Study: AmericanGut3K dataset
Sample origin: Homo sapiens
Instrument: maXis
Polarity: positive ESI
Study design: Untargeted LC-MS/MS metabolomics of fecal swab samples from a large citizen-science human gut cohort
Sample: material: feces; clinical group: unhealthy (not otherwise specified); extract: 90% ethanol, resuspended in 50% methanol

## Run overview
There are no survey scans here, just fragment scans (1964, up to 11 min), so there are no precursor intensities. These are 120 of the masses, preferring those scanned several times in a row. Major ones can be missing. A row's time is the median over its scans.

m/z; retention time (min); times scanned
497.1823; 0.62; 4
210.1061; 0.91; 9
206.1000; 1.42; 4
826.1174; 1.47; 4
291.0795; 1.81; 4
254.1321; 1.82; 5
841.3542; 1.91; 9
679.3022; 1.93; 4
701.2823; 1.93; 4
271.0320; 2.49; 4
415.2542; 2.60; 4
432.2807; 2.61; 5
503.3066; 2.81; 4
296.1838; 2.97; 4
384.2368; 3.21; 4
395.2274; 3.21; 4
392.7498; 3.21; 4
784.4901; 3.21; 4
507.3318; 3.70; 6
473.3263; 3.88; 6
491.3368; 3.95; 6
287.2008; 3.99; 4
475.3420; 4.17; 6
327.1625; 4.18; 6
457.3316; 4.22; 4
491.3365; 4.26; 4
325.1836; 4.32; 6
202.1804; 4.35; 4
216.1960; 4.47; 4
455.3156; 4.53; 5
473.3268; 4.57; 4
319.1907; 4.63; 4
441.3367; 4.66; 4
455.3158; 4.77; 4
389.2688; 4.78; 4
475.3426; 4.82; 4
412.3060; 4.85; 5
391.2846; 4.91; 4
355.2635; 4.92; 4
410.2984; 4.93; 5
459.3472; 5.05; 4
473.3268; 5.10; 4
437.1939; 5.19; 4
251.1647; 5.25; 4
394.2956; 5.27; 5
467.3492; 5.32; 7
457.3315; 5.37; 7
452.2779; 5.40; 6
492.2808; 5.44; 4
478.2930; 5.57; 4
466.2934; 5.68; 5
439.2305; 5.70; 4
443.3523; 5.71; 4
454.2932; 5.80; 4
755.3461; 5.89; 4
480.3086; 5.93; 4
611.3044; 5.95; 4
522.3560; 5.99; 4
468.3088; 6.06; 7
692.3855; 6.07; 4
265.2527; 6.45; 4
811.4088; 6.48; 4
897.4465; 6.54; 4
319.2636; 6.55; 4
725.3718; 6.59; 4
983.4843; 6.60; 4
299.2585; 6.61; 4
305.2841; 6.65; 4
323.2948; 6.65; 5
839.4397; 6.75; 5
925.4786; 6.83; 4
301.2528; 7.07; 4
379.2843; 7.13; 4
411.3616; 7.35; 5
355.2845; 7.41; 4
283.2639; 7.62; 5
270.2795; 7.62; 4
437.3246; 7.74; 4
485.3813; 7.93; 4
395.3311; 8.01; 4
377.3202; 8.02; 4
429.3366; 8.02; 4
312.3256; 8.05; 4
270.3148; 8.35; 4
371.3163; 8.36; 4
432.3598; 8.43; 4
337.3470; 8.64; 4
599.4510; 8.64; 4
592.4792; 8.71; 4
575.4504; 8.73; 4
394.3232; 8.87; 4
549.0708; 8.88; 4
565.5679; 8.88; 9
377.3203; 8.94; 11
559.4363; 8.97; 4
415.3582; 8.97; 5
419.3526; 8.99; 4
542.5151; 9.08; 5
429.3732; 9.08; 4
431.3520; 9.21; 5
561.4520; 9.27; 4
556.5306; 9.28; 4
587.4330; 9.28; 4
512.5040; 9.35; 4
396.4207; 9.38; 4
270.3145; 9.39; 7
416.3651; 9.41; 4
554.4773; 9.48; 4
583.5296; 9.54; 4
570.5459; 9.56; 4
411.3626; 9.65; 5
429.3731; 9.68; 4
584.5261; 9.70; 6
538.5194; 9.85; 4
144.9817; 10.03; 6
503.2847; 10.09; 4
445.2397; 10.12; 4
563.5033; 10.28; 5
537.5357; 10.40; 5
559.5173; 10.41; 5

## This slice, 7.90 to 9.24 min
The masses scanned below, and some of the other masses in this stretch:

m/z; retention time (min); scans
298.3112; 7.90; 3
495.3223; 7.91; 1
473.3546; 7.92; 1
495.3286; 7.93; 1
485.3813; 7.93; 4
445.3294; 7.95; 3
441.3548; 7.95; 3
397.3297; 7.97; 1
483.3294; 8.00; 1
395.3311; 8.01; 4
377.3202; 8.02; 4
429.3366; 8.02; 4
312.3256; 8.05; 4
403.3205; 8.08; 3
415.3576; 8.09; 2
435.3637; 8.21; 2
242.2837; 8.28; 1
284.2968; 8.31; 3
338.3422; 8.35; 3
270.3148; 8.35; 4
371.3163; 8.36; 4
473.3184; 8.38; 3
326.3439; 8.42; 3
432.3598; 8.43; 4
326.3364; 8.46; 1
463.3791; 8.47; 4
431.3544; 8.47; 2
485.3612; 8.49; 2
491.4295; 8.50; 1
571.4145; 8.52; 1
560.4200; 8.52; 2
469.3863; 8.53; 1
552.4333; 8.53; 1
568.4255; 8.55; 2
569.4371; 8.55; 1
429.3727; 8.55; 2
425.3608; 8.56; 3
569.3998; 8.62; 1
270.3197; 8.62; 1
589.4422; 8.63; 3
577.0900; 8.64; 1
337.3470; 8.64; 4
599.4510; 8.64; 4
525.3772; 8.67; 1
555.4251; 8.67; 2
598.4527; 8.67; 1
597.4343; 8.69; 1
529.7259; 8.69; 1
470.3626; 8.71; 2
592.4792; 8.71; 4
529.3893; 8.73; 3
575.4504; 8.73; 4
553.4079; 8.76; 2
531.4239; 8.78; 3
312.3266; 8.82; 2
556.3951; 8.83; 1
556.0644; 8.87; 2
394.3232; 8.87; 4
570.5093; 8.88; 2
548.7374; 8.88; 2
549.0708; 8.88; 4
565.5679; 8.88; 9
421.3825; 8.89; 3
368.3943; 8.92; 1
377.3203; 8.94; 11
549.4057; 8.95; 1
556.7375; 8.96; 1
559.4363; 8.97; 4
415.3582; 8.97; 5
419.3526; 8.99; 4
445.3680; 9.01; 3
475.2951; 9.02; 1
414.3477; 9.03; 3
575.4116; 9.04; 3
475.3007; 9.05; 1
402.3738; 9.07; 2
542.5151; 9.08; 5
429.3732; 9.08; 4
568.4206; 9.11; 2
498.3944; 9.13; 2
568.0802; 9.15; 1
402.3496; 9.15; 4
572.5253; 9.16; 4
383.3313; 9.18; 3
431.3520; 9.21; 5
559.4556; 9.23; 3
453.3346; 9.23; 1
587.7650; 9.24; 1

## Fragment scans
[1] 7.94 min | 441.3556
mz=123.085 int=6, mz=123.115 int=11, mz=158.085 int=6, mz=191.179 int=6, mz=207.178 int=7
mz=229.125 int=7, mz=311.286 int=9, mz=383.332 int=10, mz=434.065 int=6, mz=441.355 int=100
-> Tentative composition C26H49O5+. A better scan would help confirm this.

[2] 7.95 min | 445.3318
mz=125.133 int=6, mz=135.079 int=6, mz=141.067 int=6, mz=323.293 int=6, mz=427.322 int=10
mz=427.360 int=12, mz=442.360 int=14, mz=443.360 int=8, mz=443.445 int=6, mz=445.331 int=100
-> Tentative composition C28H45O4+.

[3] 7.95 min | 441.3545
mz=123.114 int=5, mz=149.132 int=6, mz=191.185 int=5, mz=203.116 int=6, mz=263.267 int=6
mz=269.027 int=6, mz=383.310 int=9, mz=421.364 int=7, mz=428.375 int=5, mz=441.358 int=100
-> Tentative composition C26H49O5+. A better scan would help confirm this.

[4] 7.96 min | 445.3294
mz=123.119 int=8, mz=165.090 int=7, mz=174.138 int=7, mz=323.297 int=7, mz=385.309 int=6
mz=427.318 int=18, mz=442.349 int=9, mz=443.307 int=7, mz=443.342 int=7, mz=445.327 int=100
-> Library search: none. Formula: undetermined. Losses from the precursor: H2O to 427.318, C2H4O2 to 385.309.

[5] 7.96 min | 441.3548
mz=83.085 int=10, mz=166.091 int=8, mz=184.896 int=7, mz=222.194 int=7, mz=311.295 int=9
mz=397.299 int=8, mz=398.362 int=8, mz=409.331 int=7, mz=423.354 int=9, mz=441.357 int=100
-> Tentative composition C26H49O5+. A better scan would help confirm this.

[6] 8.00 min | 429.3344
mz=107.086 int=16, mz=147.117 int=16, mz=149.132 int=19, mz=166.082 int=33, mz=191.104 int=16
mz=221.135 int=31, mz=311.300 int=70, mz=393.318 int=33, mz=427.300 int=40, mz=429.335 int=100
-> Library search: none. Formula: undetermined. Low-mass fragments fit 149.132 C11H17+, 147.117 C11H15+, 107.086 C8H11+.

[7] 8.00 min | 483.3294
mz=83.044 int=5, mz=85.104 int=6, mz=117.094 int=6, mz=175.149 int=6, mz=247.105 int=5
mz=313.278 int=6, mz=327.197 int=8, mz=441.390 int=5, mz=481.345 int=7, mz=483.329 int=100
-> Tentative composition C25H48NaO7+. This ion alone may not settle the call.

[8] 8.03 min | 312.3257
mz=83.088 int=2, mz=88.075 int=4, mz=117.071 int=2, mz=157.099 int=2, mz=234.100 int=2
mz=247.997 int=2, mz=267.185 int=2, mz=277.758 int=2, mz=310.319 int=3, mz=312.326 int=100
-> Tentative composition C20H42NO+.

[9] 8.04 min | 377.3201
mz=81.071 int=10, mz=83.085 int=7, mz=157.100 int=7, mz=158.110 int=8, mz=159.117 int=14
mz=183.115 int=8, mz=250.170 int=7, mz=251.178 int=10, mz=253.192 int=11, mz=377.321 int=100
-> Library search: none. Formula: undetermined. Low-mass fragments fit 159.117 C12H15+, 83.085 C6H11+.

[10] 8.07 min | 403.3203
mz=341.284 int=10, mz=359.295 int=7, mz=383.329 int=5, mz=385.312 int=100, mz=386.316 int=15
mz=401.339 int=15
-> Composition C26H43O3+; not identified further.
Annotated peaks: 385.312 = C26H41O2+ (loss of H2O); 359.295 = C24H39O2+ (loss of C2H4O); 341.284 = C24H37O+ (loss of C2H6O2)

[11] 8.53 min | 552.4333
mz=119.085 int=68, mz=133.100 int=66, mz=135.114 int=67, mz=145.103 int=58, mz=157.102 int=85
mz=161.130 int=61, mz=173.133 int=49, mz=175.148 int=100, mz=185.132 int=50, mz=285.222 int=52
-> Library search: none. Formula: undetermined. Low-mass fragments fit 173.133 C13H17+, 157.102 C12H13+, 119.085 C9H11+.

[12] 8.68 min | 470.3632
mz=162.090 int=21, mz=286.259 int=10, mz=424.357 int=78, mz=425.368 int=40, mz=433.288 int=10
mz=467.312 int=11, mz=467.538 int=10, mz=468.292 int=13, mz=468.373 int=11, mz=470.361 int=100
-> Composition C30H48NO3+; not identified further.

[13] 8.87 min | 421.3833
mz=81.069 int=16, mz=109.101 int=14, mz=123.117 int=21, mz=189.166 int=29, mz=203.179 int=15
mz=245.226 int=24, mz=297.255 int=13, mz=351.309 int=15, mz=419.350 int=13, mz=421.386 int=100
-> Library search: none. Formula: undetermined. Low-mass fragments fit 123.117 C9H15+, 109.101 C8H13+, 81.069 C6H9+.

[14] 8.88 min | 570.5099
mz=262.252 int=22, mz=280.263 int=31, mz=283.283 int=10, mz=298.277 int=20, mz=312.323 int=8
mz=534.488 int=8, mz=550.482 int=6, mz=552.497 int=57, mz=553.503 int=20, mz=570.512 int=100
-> Ion C34H68NO5+, likely [M+H]+ of C34H67NO5; structure open. A better scan would help confirm this.
Annotated peaks: 570.512 = C34H68NO5+ precursor; 552.497 = C34H66NO4+ (loss of H2O); 534.488 = C34H64NO3+ (loss of 2 H2O); 280.263 = C18H34NO+; 262.252 = C18H32N+

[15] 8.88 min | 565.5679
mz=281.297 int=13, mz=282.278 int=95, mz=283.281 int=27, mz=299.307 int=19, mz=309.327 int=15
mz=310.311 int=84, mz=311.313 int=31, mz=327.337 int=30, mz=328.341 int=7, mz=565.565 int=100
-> [M+H]+ of C36H72N2O2; probably N-[2-(hexadecanoylamino)ethyl]octadecanamide, CCCCCCCCCCCCCCCCCC(=O)NCCNC(=O)CCCCCCCCCCCCCCC or a near isomer.
Annotated peaks: 565.565 = C36H73N2O2+ precursor; 327.337 = C20H43N2O+; 310.311 = C20H40NO+; 309.327 = C20H41N2+; 299.307 = C18H39N2O+; 282.278 = C18H36NO+; 281.297 = C18H37N2+

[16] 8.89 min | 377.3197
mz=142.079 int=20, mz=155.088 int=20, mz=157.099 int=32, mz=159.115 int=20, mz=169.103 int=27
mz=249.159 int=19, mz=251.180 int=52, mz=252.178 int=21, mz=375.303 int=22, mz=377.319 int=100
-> Composition C28H41+; not identified further. A better scan would help confirm this.

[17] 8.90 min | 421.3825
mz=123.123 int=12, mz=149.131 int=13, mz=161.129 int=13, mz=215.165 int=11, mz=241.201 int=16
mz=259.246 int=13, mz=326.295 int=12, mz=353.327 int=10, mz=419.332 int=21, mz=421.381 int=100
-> Tentative composition C31H49+. A better scan would help confirm this.

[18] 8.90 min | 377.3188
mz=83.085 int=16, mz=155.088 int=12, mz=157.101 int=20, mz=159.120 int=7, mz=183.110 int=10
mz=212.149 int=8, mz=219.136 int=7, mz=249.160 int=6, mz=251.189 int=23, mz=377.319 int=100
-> Composition C28H41+; not identified further. A better scan would help confirm this.

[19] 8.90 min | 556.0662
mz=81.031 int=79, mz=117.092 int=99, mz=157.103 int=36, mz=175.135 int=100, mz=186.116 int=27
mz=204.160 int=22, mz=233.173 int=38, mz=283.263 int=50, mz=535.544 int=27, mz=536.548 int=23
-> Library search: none. Formula: undetermined. Low-mass fragments fit 117.092 C6H13O2+.

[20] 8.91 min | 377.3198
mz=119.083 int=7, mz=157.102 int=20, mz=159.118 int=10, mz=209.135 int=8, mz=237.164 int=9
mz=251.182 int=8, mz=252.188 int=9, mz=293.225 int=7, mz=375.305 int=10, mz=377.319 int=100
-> Tentative composition C28H41+.

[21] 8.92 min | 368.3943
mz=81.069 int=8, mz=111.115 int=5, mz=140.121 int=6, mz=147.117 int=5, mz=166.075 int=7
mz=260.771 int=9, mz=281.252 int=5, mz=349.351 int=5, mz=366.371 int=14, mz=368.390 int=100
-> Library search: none. Formula: undetermined. Low-mass fragments fit 147.117 C11H15+, 81.069 C6H9+.

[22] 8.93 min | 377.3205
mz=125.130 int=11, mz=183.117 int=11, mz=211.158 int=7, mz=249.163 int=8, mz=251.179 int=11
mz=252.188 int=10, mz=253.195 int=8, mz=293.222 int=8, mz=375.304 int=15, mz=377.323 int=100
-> Tentative composition C28H41+.

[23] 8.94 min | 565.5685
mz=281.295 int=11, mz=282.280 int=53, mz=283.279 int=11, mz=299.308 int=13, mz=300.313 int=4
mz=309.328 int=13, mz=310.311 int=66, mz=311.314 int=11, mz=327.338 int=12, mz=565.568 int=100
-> [M+H]+ of C36H72N2O2; probably N-[2-(hexadecanoylamino)ethyl]octadecanamide, CCCCCCCCCCCCCCCCCC(=O)NCCNC(=O)CCCCCCCCCCCCCCC or a near isomer.
Annotated peaks: 565.568 = C36H73N2O2+ precursor; 327.338 = C20H43N2O+; 310.311 = C20H40NO+; 309.328 = C20H41N2+; 282.280 = C18H36NO+; 281.295 = C18H37N2+

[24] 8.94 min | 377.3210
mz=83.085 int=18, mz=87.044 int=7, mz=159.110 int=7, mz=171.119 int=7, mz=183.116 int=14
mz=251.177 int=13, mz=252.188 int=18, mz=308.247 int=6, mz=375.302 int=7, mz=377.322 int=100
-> Tentative composition C28H41+.

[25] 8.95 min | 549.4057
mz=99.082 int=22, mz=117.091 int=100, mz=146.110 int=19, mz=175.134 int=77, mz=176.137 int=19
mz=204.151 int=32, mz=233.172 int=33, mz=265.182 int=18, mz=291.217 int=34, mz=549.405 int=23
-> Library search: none. Formula: undetermined.

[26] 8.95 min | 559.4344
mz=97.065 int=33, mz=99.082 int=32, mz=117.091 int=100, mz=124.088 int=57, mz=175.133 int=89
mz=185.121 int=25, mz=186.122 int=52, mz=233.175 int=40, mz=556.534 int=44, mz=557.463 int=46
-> Tentative composition C35H59O5+.

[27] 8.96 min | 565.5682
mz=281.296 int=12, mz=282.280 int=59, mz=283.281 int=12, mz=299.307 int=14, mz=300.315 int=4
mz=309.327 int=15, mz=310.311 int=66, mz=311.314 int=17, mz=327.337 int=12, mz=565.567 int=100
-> [M+H]+ of C36H72N2O2; probably N-[2-(hexadecanoylamino)ethyl]octadecanamide, CCCCCCCCCCCCCCCCCC(=O)NCCNC(=O)CCCCCCCCCCCCCCC or a near isomer. Likely class: Fatty Acyls.
Annotated peaks: 565.567 = C36H73N2O2+ precursor; 327.337 = C20H43N2O+; 310.311 = C20H40NO+; 309.327 = C20H41N2+; 299.307 = C18H39N2O+; 282.280 = C18H36NO+; 281.296 = C18H37N2+

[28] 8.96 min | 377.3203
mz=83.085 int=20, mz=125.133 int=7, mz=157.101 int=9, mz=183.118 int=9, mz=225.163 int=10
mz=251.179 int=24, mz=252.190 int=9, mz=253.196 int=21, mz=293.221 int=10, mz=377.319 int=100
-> Tentative composition C28H41+. Likely class: Steroids and steroid derivatives.
Annotated peaks: 377.319 = C28H41+ precursor; 253.196 = C19H25+ (loss of C9H16); 251.179 = C19H23+ (loss of C9H18); 225.163 = C17H21+ (loss of C11H20); 183.118 = C14H15+ (loss of C14H26); 157.101 = C12H13+; 125.133 = C9H17+; 83.085 = C6H11+
Chance of each structure: 1alpha-hydroxyvitamin D2, C=C1C(=CC=C2CCCC3(C)C2CCC3C(C)C=CC(C)C(C)C)CC(O)CC1O as [M+H-2H2O]+: 0.24; CC1=C(C=CC2=CCCC3(C)C2CCC3C(C)C=CC(C)C(C)C)CC(O)CC1O as [M+H-2H2O]+: 0.05; Cc1c2c(cc3c1CCC1(C)C3=CCC1C(C)C=CC(C)C(C)C)CCCC2 as [M+H]+: 0.04; not listed: 0.67

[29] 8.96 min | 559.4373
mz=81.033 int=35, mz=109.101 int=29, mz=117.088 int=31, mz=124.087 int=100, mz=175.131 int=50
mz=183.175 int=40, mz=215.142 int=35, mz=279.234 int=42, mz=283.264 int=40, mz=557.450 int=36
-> Tentative composition C35H59O5+. A better scan would help confirm this.

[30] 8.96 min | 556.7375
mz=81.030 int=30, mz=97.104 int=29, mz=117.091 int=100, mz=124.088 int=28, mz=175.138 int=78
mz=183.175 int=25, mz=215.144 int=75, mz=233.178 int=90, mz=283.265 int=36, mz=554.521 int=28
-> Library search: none. Formula: undetermined.

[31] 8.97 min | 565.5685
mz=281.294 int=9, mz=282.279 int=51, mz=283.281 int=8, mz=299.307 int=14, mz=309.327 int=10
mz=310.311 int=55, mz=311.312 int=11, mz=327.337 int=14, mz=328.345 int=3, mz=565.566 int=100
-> [M+H]+ of C36H72N2O2; probably N-[2-(hexadecanoylamino)ethyl]octadecanamide, CCCCCCCCCCCCCCCCCC(=O)NCCNC(=O)CCCCCCCCCCCCCCC or a near isomer. Likely class: Fatty Acyls.
Annotated peaks: 565.566 = C36H73N2O2+ precursor; 327.337 = C20H43N2O+; 310.311 = C20H40NO+; 309.327 = C20H41N2+; 299.307 = C18H39N2O+; 282.279 = C18H36NO+; 281.294 = C18H37N2+

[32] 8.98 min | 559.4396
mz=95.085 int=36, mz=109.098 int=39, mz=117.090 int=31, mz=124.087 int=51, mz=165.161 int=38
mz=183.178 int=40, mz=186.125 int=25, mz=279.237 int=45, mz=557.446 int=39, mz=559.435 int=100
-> Tentative composition C35H59O5+. A better scan would help confirm this.

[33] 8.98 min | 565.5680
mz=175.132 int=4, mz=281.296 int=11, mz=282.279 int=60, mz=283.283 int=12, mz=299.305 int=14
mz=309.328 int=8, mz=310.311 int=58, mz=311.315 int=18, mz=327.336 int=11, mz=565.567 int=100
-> [M+H]+ of C36H72N2O2; probably N-[2-(hexadecanoylamino)ethyl]octadecanamide, CCCCCCCCCCCCCCCCCC(=O)NCCNC(=O)CCCCCCCCCCCCCCC or a near isomer.
Annotated peaks: 565.567 = C36H73N2O2+ precursor; 327.336 = C20H43N2O+; 310.311 = C20H40NO+; 309.328 = C20H41N2+; 299.305 = C18H39N2O+; 282.279 = C18H36NO+; 281.296 = C18H37N2+

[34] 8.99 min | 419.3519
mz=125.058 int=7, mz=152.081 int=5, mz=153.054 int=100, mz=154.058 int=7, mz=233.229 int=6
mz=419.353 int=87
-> Ion C27H47O3+, likely [M+H]+ of C27H46O3; structure open. A better scan would help confirm this.
Annotated peaks: 419.353 = C27H47O3+ precursor; 153.054 = C8H9O3+

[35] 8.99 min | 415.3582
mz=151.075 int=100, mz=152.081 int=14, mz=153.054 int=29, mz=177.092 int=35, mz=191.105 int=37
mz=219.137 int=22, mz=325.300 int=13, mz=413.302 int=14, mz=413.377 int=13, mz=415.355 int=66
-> Tentative composition C28H47O2+. A better scan would help confirm this.

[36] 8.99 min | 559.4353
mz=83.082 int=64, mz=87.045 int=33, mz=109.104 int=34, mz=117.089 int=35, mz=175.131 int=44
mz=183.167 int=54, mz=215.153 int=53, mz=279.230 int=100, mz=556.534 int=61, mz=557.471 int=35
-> Tentative composition C35H59O5+.

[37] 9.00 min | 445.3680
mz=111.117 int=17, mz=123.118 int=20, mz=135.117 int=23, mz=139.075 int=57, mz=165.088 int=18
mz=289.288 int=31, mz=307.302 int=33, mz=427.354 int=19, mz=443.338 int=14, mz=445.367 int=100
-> Composition C29H49O3+; not identified further.

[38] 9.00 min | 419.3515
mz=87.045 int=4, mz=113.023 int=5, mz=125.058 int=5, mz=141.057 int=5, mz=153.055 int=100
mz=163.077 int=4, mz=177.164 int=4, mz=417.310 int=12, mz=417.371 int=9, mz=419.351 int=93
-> Ion C27H47O3+, likely [M+H]+ of C27H46O3; structure open. A better scan would help confirm this.
Annotated peaks: 419.351 = C27H47O3+ precursor; 177.164 = C13H21+; 153.055 = C8H9O3+; 113.023 = C5H5O3+; 87.045 = C4H7O2+

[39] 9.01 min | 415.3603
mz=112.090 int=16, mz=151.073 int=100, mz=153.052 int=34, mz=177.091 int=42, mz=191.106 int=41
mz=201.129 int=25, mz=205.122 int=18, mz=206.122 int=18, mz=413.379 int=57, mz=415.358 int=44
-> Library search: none. Formula: undetermined.

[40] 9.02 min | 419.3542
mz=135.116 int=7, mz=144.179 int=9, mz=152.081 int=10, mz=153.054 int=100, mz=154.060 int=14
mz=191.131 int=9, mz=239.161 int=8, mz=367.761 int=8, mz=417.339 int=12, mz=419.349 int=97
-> Tentative composition C27H47O3+. A better scan would help confirm this.
Annotated peaks: 419.349 = C27H47O3+ precursor; 153.054 = C8H9O3+; 135.116 = C10H15+

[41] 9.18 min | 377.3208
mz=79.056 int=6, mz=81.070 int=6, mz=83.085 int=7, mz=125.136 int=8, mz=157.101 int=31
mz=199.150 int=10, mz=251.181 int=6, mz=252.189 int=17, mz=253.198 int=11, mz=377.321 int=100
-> Composition C28H41+; not identified further. A better scan would help confirm this.

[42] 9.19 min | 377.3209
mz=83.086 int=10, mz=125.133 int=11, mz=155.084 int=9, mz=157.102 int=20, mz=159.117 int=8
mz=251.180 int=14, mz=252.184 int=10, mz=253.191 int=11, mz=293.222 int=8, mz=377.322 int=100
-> Tentative composition C28H41+. A better scan would help confirm this.

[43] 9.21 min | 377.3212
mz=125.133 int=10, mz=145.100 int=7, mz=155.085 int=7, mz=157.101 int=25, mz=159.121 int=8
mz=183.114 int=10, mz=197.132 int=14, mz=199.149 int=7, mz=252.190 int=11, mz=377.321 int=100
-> Composition C28H41+; not identified further. A better scan would help confirm this.

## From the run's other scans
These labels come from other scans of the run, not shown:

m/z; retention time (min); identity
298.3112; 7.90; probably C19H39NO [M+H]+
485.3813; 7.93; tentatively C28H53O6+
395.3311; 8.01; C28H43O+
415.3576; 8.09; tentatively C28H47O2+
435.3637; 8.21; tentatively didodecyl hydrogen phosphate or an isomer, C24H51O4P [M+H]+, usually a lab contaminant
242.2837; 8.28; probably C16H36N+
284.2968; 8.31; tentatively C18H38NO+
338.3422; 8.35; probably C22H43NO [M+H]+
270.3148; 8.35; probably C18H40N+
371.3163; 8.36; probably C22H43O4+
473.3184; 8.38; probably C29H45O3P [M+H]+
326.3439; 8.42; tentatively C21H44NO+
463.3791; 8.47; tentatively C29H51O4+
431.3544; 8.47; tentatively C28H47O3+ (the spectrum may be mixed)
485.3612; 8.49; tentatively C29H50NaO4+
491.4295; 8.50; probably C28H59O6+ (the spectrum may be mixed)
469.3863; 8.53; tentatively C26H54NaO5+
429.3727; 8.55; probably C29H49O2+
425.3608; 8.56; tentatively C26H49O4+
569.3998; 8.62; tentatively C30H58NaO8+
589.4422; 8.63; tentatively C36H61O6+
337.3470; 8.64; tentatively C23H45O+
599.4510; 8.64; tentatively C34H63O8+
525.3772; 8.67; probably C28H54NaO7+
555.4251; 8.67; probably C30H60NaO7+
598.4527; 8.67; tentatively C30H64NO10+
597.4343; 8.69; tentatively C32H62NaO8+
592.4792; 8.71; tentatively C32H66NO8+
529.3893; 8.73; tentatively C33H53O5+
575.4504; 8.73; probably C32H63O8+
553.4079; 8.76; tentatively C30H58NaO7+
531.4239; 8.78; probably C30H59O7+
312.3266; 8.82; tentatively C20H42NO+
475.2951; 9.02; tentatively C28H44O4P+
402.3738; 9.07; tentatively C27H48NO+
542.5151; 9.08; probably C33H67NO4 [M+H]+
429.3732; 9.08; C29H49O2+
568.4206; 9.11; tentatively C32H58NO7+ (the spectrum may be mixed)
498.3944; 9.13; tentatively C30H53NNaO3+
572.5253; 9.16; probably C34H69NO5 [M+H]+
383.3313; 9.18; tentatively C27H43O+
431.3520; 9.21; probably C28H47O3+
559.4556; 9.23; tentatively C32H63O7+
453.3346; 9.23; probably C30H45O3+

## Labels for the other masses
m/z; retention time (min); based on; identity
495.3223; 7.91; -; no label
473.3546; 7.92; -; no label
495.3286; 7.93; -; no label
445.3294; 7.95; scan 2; tentatively C28H45O4+
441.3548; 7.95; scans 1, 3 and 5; tentatively C26H49O5+
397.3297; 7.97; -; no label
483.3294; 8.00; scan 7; tentatively C25H48NaO7+
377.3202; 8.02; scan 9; no label
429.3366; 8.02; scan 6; no label
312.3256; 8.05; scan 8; tentatively C20H42NO+
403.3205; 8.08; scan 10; C26H43O3+
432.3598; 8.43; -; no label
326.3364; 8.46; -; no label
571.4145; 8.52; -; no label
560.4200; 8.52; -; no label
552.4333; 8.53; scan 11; no label
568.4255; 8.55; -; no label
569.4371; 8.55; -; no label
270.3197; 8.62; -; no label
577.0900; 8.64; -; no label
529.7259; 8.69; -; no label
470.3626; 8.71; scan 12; probably C30H48NO3+
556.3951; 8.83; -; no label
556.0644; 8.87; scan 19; no label
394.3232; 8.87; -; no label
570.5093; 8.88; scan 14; probably C34H67NO5 [M+H]+
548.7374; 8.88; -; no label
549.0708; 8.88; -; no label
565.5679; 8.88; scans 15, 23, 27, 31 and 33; likely N-[2-(hexadecanoylamino)ethyl]octadecanamide or an isomer, C36H72N2O2 [M+H]+, usually a lab contaminant
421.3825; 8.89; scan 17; tentatively C31H49+
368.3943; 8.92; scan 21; no label
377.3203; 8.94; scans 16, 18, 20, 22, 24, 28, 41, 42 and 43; probably C28H41+
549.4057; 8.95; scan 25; no label
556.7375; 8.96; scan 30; no label
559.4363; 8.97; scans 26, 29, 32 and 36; tentatively C35H59O5+
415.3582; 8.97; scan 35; tentatively C28H47O2+
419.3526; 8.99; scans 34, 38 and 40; probably C27H46O3 [M+H]+
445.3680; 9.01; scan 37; probably C29H49O3+
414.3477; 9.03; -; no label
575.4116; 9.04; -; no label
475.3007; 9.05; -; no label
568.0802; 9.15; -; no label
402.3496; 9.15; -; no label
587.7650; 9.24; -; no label